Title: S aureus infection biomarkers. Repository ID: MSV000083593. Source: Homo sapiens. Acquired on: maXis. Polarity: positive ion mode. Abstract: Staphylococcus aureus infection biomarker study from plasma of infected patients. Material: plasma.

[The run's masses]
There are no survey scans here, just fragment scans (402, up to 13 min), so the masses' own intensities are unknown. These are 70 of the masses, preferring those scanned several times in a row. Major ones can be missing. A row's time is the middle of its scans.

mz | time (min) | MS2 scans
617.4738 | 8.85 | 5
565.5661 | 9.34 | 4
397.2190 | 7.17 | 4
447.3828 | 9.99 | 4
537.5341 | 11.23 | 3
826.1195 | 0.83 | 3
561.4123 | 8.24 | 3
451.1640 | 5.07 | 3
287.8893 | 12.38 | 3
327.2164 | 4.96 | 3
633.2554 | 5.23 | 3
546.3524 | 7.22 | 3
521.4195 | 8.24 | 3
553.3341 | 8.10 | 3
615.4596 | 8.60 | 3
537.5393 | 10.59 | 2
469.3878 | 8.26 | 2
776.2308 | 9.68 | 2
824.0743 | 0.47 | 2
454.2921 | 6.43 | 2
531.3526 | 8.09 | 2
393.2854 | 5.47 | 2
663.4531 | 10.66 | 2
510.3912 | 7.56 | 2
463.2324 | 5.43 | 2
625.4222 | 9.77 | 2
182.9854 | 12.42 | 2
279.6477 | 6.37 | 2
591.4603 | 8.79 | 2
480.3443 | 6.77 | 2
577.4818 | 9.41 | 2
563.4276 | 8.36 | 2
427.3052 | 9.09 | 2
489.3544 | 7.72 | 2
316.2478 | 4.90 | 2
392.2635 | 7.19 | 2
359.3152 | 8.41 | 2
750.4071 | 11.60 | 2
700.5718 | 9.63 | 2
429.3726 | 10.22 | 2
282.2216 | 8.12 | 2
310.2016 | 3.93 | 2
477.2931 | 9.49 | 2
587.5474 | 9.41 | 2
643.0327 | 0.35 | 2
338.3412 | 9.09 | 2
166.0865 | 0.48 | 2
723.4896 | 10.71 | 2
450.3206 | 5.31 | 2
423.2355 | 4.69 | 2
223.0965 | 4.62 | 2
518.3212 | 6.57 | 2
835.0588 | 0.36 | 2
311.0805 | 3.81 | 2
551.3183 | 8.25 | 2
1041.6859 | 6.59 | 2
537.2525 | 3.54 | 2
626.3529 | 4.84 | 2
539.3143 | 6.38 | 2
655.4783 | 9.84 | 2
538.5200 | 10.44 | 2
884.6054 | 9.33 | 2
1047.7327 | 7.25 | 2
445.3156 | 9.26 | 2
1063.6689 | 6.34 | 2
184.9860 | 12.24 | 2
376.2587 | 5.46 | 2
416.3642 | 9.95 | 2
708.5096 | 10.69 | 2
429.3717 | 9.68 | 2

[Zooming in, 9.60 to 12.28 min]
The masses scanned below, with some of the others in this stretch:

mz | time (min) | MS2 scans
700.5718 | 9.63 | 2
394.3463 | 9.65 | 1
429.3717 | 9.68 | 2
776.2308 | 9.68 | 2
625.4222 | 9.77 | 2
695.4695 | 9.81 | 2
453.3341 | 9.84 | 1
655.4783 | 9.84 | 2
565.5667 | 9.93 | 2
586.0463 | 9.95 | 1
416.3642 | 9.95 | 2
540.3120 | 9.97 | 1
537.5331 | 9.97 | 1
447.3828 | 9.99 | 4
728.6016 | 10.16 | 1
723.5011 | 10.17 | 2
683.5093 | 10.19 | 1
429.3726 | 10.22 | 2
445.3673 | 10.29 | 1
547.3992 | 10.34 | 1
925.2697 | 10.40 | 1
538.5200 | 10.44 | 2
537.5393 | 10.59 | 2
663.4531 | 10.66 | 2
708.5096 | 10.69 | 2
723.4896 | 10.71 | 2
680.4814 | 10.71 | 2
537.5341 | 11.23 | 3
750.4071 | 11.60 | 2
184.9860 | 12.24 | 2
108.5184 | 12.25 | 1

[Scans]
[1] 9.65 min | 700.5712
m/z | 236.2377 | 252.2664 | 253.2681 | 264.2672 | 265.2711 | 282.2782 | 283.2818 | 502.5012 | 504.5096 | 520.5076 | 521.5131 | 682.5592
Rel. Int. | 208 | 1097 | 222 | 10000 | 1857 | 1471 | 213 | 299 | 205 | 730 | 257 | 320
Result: Fragments are those of a hexosylceramide. Mass fits HexCer 18:1;O2/16:0, C40H77NO8, as [M+H]+.

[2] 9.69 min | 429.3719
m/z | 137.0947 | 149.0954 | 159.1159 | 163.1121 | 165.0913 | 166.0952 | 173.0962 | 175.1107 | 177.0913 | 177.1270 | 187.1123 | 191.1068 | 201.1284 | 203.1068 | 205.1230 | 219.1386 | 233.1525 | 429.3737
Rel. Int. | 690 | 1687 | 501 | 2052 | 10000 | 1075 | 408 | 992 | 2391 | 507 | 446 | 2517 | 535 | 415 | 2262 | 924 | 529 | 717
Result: C29H49O2+; most likely C29H48O2 as [M+H]+. No structure assigned. Confidence 0.72. Likely class: Prenol lipids.
Peak formulas, by exact mass:
  149.0954 = C10H13O+
  163.1121 = C11H15O+
  165.0913 = C10H13O2+
  173.0962 = C12H13O+
  177.0913 = C11H13O2+
  177.1270 = C12H17O+
  187.1123 = C13H15O+
  191.1068 = C12H15O2+
  201.1284 = C14H17O+
  203.1068 = C13H15O2+
  205.1230 = C13H17O2+
  219.1386 = C14H19O2+
  429.3737 = C29H49O2+ (precursor)

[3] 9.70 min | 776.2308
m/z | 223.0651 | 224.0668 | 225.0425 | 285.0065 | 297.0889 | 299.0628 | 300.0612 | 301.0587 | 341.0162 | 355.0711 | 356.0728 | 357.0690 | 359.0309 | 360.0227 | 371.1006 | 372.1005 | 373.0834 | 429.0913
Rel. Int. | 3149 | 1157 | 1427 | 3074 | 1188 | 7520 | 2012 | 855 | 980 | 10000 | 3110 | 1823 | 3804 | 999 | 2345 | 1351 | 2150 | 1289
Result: Likely siloxane background ion. Confidence 0.95.

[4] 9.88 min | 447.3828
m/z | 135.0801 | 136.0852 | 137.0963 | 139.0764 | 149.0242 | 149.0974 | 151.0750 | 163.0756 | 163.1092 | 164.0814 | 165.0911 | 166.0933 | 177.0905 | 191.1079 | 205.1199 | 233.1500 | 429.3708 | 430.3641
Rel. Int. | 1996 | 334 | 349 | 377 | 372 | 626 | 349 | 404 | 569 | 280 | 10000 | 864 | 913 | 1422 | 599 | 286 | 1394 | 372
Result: C29H51O3+; most likely C29H50O3 as [M+H]+. No structure assigned. Confidence 0.83. Likely class: Prenol lipids.
Possible structures for C29H50O3 [M+H]+ (probability):
  Tocopherylquinone, CC1=C(C)C(=O)C(CCC(C)(O)CCCC(C)CCCC(C)CCCC(C)C)=C(C)C1=O, p=0.50
  CC1=C(C)C(=O)C2(CCC(C)CCCC(C)CCCC(C)CCCC(C)C)OC2(C)C1=O, p=0.06
  CC1=C(C)C2=C(CCC(C)(CCCC(C)CCCC(C)CCCC(C)C)O2)C(C)(O)C1=O, p=0.06
  Cc1c(O)c(C)c2c(c1CO)OC(C)(CCCC(C)CCCC(C)CCCC(C)C)CC2, p=0.05
  CC1=C(C)C(C)(O)C(=O)C2=C1OC(C)(CCCC(C)CCCC(C)CCCC(C)C)CC2, p=0.04
  other, p=0.29
Peak formulas, by exact mass:
  135.0801 = C9H11O+
  149.0974 = C10H13O+
  163.0756 = C10H11O2+
  165.0911 = C10H13O2+
  177.0905 = C11H13O2+
  191.1079 = C12H15O2+

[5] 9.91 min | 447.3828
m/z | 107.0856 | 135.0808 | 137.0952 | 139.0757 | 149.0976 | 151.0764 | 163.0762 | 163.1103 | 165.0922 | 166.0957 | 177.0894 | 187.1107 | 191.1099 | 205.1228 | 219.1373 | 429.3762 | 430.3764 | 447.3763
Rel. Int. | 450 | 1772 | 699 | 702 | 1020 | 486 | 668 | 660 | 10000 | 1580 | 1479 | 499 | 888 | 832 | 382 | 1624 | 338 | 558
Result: C29H51O3+; most likely C29H50O3 as [M+H]+. No structure assigned. Confidence 0.78. Likely class: Prenol lipids. This scan alone may not settle the call.
Possible structures for C29H50O3 [M+H]+ (probability):
  Cc1c(C)c2c(c(C)c1O)CCC(C)(CCCC(C)CC(O)CC(C)CCCC(C)C)O2, p=0.24
  Cc1c(C)c2c(c(C)c1O)CCC(C)(CCCC(C)CCCC(C)CCC(O)C(C)C)O2, p=0.05
  13-hydroxy-alpha-tocopherol, Cc1c(C)c2c(c(C)c1O)CCC(C)(CCCC(C)CCCC(C)CCCC(C)CO)O2, p=0.05
  Cc1c(C)c2c(c(C)c1O)CCC(C)(CCCC(C)CCCC(C)CCCC(C)(C)O)O2, p=0.04
  other, p=0.62
Peak formulas, by exact mass:
  107.0856 = C8H11+
  135.0808 = C9H11O+
  139.0757 = C8H11O2+
  151.0764 = C9H11O2+
  163.0762 = C10H11O2+
  165.0922 = C10H13O2+
  205.1228 = C13H17O2+

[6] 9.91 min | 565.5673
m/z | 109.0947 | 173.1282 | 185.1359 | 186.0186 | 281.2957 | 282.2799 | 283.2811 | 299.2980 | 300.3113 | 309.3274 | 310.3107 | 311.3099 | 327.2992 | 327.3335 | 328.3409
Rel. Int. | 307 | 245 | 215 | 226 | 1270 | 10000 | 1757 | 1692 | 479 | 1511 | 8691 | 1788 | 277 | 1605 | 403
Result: Likely N-[2-(hexadecanoylamino)ethyl]octadecanamide, CCCCCCCCCCCCCCCCCC(=O)NCCNC(=O)CCCCCCCCCCCCCCC or a close isomer (C36H72N2O2, [M+H]+). Confidence 0.72.
Peak formulas, by exact mass:
  281.2957 = C18H37N2+
  282.2799 = C18H36NO+
  309.3274 = C20H41N2+
  310.3107 = C20H40NO+

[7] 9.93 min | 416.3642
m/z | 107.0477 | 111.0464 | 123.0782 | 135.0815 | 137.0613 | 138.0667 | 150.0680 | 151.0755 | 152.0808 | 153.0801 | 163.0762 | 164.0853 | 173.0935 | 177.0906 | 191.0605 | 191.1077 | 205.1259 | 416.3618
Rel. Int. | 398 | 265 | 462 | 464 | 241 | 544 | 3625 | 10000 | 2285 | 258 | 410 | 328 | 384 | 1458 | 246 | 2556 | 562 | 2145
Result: Low-mass fragments fit 138.0667 C6H8N3O+. Tentative formulas, best first: C24H51NO2P+ 0.16.

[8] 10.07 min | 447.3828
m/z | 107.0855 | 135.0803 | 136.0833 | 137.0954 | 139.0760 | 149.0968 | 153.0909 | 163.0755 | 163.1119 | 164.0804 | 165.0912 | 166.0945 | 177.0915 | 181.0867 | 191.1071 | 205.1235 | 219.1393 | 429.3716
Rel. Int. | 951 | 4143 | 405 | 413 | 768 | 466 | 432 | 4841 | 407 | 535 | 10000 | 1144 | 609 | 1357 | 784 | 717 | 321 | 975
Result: The ion is C29H51O3+. Confidence 1.00. Likely class: Prenol lipids.
Peak formulas, by exact mass:
  107.0855 = C8H11+
  135.0803 = C9H11O+
  137.0954 = C9H13O+
  139.0760 = C8H11O2+
  149.0968 = C10H13O+
  153.0909 = C9H13O2+
  163.0755 = C10H11O2+
  163.1119 = C11H15O+
  165.0912 = C10H13O2+
  177.0915 = C11H13O2+
  181.0867 = C10H13O3+
  191.1071 = C12H15O2+
  205.1235 = C13H17O2+

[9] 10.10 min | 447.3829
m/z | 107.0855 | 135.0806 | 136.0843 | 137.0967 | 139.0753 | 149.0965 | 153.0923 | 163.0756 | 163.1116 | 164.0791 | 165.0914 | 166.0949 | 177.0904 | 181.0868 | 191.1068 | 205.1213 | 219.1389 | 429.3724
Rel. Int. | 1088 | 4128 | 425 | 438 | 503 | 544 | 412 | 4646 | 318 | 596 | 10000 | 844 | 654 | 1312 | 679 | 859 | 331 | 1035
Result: The ion is C29H51O3+. Confidence 1.00. Likely class: Prenol lipids.
Peak formulas, by exact mass:
  107.0855 = C8H11+
  135.0806 = C9H11O+
  137.0967 = C9H13O+
  139.0753 = C8H11O2+
  149.0965 = C10H13O+
  163.0756 = C10H11O2+
  165.0914 = C10H13O2+
  177.0904 = C11H13O2+
  181.0868 = C10H13O3+
  191.1068 = C12H15O2+
  429.3724 = C29H49O2+

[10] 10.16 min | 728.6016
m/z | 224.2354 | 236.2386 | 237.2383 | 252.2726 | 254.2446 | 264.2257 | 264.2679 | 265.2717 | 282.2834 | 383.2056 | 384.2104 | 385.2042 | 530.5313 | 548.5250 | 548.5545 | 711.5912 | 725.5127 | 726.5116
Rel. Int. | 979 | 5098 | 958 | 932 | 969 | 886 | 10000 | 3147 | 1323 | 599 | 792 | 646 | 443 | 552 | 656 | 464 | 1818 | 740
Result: hexosylceramide; HexCer 36:1;O2; C42H81NO8; [M+H]+.
Peak formulas, by exact mass:
  236.2386 = C16H30N+
  383.2056 = C20H31O7+
  530.5313 = C36H68NO+

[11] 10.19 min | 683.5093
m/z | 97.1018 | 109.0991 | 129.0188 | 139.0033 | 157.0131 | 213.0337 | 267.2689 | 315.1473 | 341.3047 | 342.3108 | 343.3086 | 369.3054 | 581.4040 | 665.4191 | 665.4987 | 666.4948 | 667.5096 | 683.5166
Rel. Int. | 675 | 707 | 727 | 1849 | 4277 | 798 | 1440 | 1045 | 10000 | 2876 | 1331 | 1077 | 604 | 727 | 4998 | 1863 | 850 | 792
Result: Low-mass fragments fit 129.0188 C5H5O4+, 97.1018 C7H13+.

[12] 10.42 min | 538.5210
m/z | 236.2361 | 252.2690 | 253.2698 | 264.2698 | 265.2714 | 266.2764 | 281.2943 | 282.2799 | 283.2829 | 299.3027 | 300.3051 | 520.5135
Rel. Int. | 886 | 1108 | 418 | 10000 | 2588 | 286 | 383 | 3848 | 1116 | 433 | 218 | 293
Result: Fragments are those of a ceramide. Mass fits Cer 18:1;O2/16:0, C34H67NO3, as [M+H]+.
Peak formulas, by exact mass:
  252.2690 = C17H34N+
  264.2698 = C18H34N+
  282.2799 = C18H36NO+

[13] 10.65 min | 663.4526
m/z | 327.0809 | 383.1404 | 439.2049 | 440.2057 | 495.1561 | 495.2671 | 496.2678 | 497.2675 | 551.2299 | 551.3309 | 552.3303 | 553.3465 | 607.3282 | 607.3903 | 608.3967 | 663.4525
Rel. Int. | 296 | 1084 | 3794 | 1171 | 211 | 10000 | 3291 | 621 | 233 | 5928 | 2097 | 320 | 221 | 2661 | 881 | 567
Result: Level 2: Tris(2,4-di-tert-butylphenyl)phosphate | C42H63O4P | [M+H]+ | C(C)(C)(C)c1ccc(OP(=O)(Oc2ccc(C(C)(C)C)cc2C(C)(C)C)Oc2ccc(C(C)(C)C)cc2C(C)(C)C)c(C(C)(C)C)c1. Belongs to Organic phosphoric acids and derivatives.
Peak formulas, by exact mass:
  383.1404 = C22H24O4P+
  439.2049 = C26H32O4P+
  495.2671 = C30H40O4P+
  551.3309 = C34H48O4P+
  607.3903 = C38H56O4P+
  663.4525 = C42H64O4P+ (precursor)

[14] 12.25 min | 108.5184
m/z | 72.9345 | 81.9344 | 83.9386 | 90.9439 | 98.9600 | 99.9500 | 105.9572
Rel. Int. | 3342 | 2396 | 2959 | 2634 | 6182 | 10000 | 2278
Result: Likely inorganic or metal-containing ion. Confidence 0.80.

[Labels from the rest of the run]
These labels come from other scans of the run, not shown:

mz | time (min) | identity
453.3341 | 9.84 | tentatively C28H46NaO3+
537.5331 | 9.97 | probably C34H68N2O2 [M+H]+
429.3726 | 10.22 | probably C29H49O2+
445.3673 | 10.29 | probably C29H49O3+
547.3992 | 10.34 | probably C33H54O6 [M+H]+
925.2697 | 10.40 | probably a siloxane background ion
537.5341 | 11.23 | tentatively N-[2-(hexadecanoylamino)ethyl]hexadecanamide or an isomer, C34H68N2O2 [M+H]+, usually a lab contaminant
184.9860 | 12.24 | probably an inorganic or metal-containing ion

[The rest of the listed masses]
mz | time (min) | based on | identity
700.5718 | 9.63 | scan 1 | HexCer 18:1;O2/16:0, C40H77NO8 [M+H]+
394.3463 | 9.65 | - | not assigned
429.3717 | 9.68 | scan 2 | probably C29H48O2 [M+H]+
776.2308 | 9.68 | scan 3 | probably a siloxane background ion
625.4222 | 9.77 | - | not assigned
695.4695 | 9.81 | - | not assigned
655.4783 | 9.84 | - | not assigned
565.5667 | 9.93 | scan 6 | likely N-[2-(hexadecanoylamino)ethyl]octadecanamide or an isomer, C36H72N2O2 [M+H]+, usually a lab contaminant
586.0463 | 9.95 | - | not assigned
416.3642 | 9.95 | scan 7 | not assigned
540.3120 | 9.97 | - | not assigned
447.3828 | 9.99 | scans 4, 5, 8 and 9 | probably C29H50O3 [M+H]+
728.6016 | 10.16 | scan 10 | HexCer 36:1;O2, C42H81NO8 [M+H]+
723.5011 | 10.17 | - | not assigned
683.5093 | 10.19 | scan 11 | not assigned
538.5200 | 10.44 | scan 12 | Cer 18:1;O2/16:0, C34H67NO3 [M+H]+
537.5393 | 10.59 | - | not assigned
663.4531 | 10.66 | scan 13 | putatively Tris(2,4-di-tert-butylphenyl)phosphate, C42H63O4P [M+H]+, usually a lab contaminant
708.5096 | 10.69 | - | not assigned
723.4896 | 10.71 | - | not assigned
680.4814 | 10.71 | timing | probably [M+NH4]+ of the molecule that gives 663.4531 (putatively Tris(2,4-di-tert-butylphenyl)phosphate), usually a lab contaminant
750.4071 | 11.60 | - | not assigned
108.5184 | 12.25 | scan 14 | probably an inorganic or metal-containing ion

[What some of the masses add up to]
- At 10.66 min, 2 masses probably come from one molecule, putatively Tris(2,4-di-tert-butylphenyl)phosphate (C42H63O4P), usually a lab contaminant: 663.4531 [M+H]+ and 680.4814 [M+NH4]+.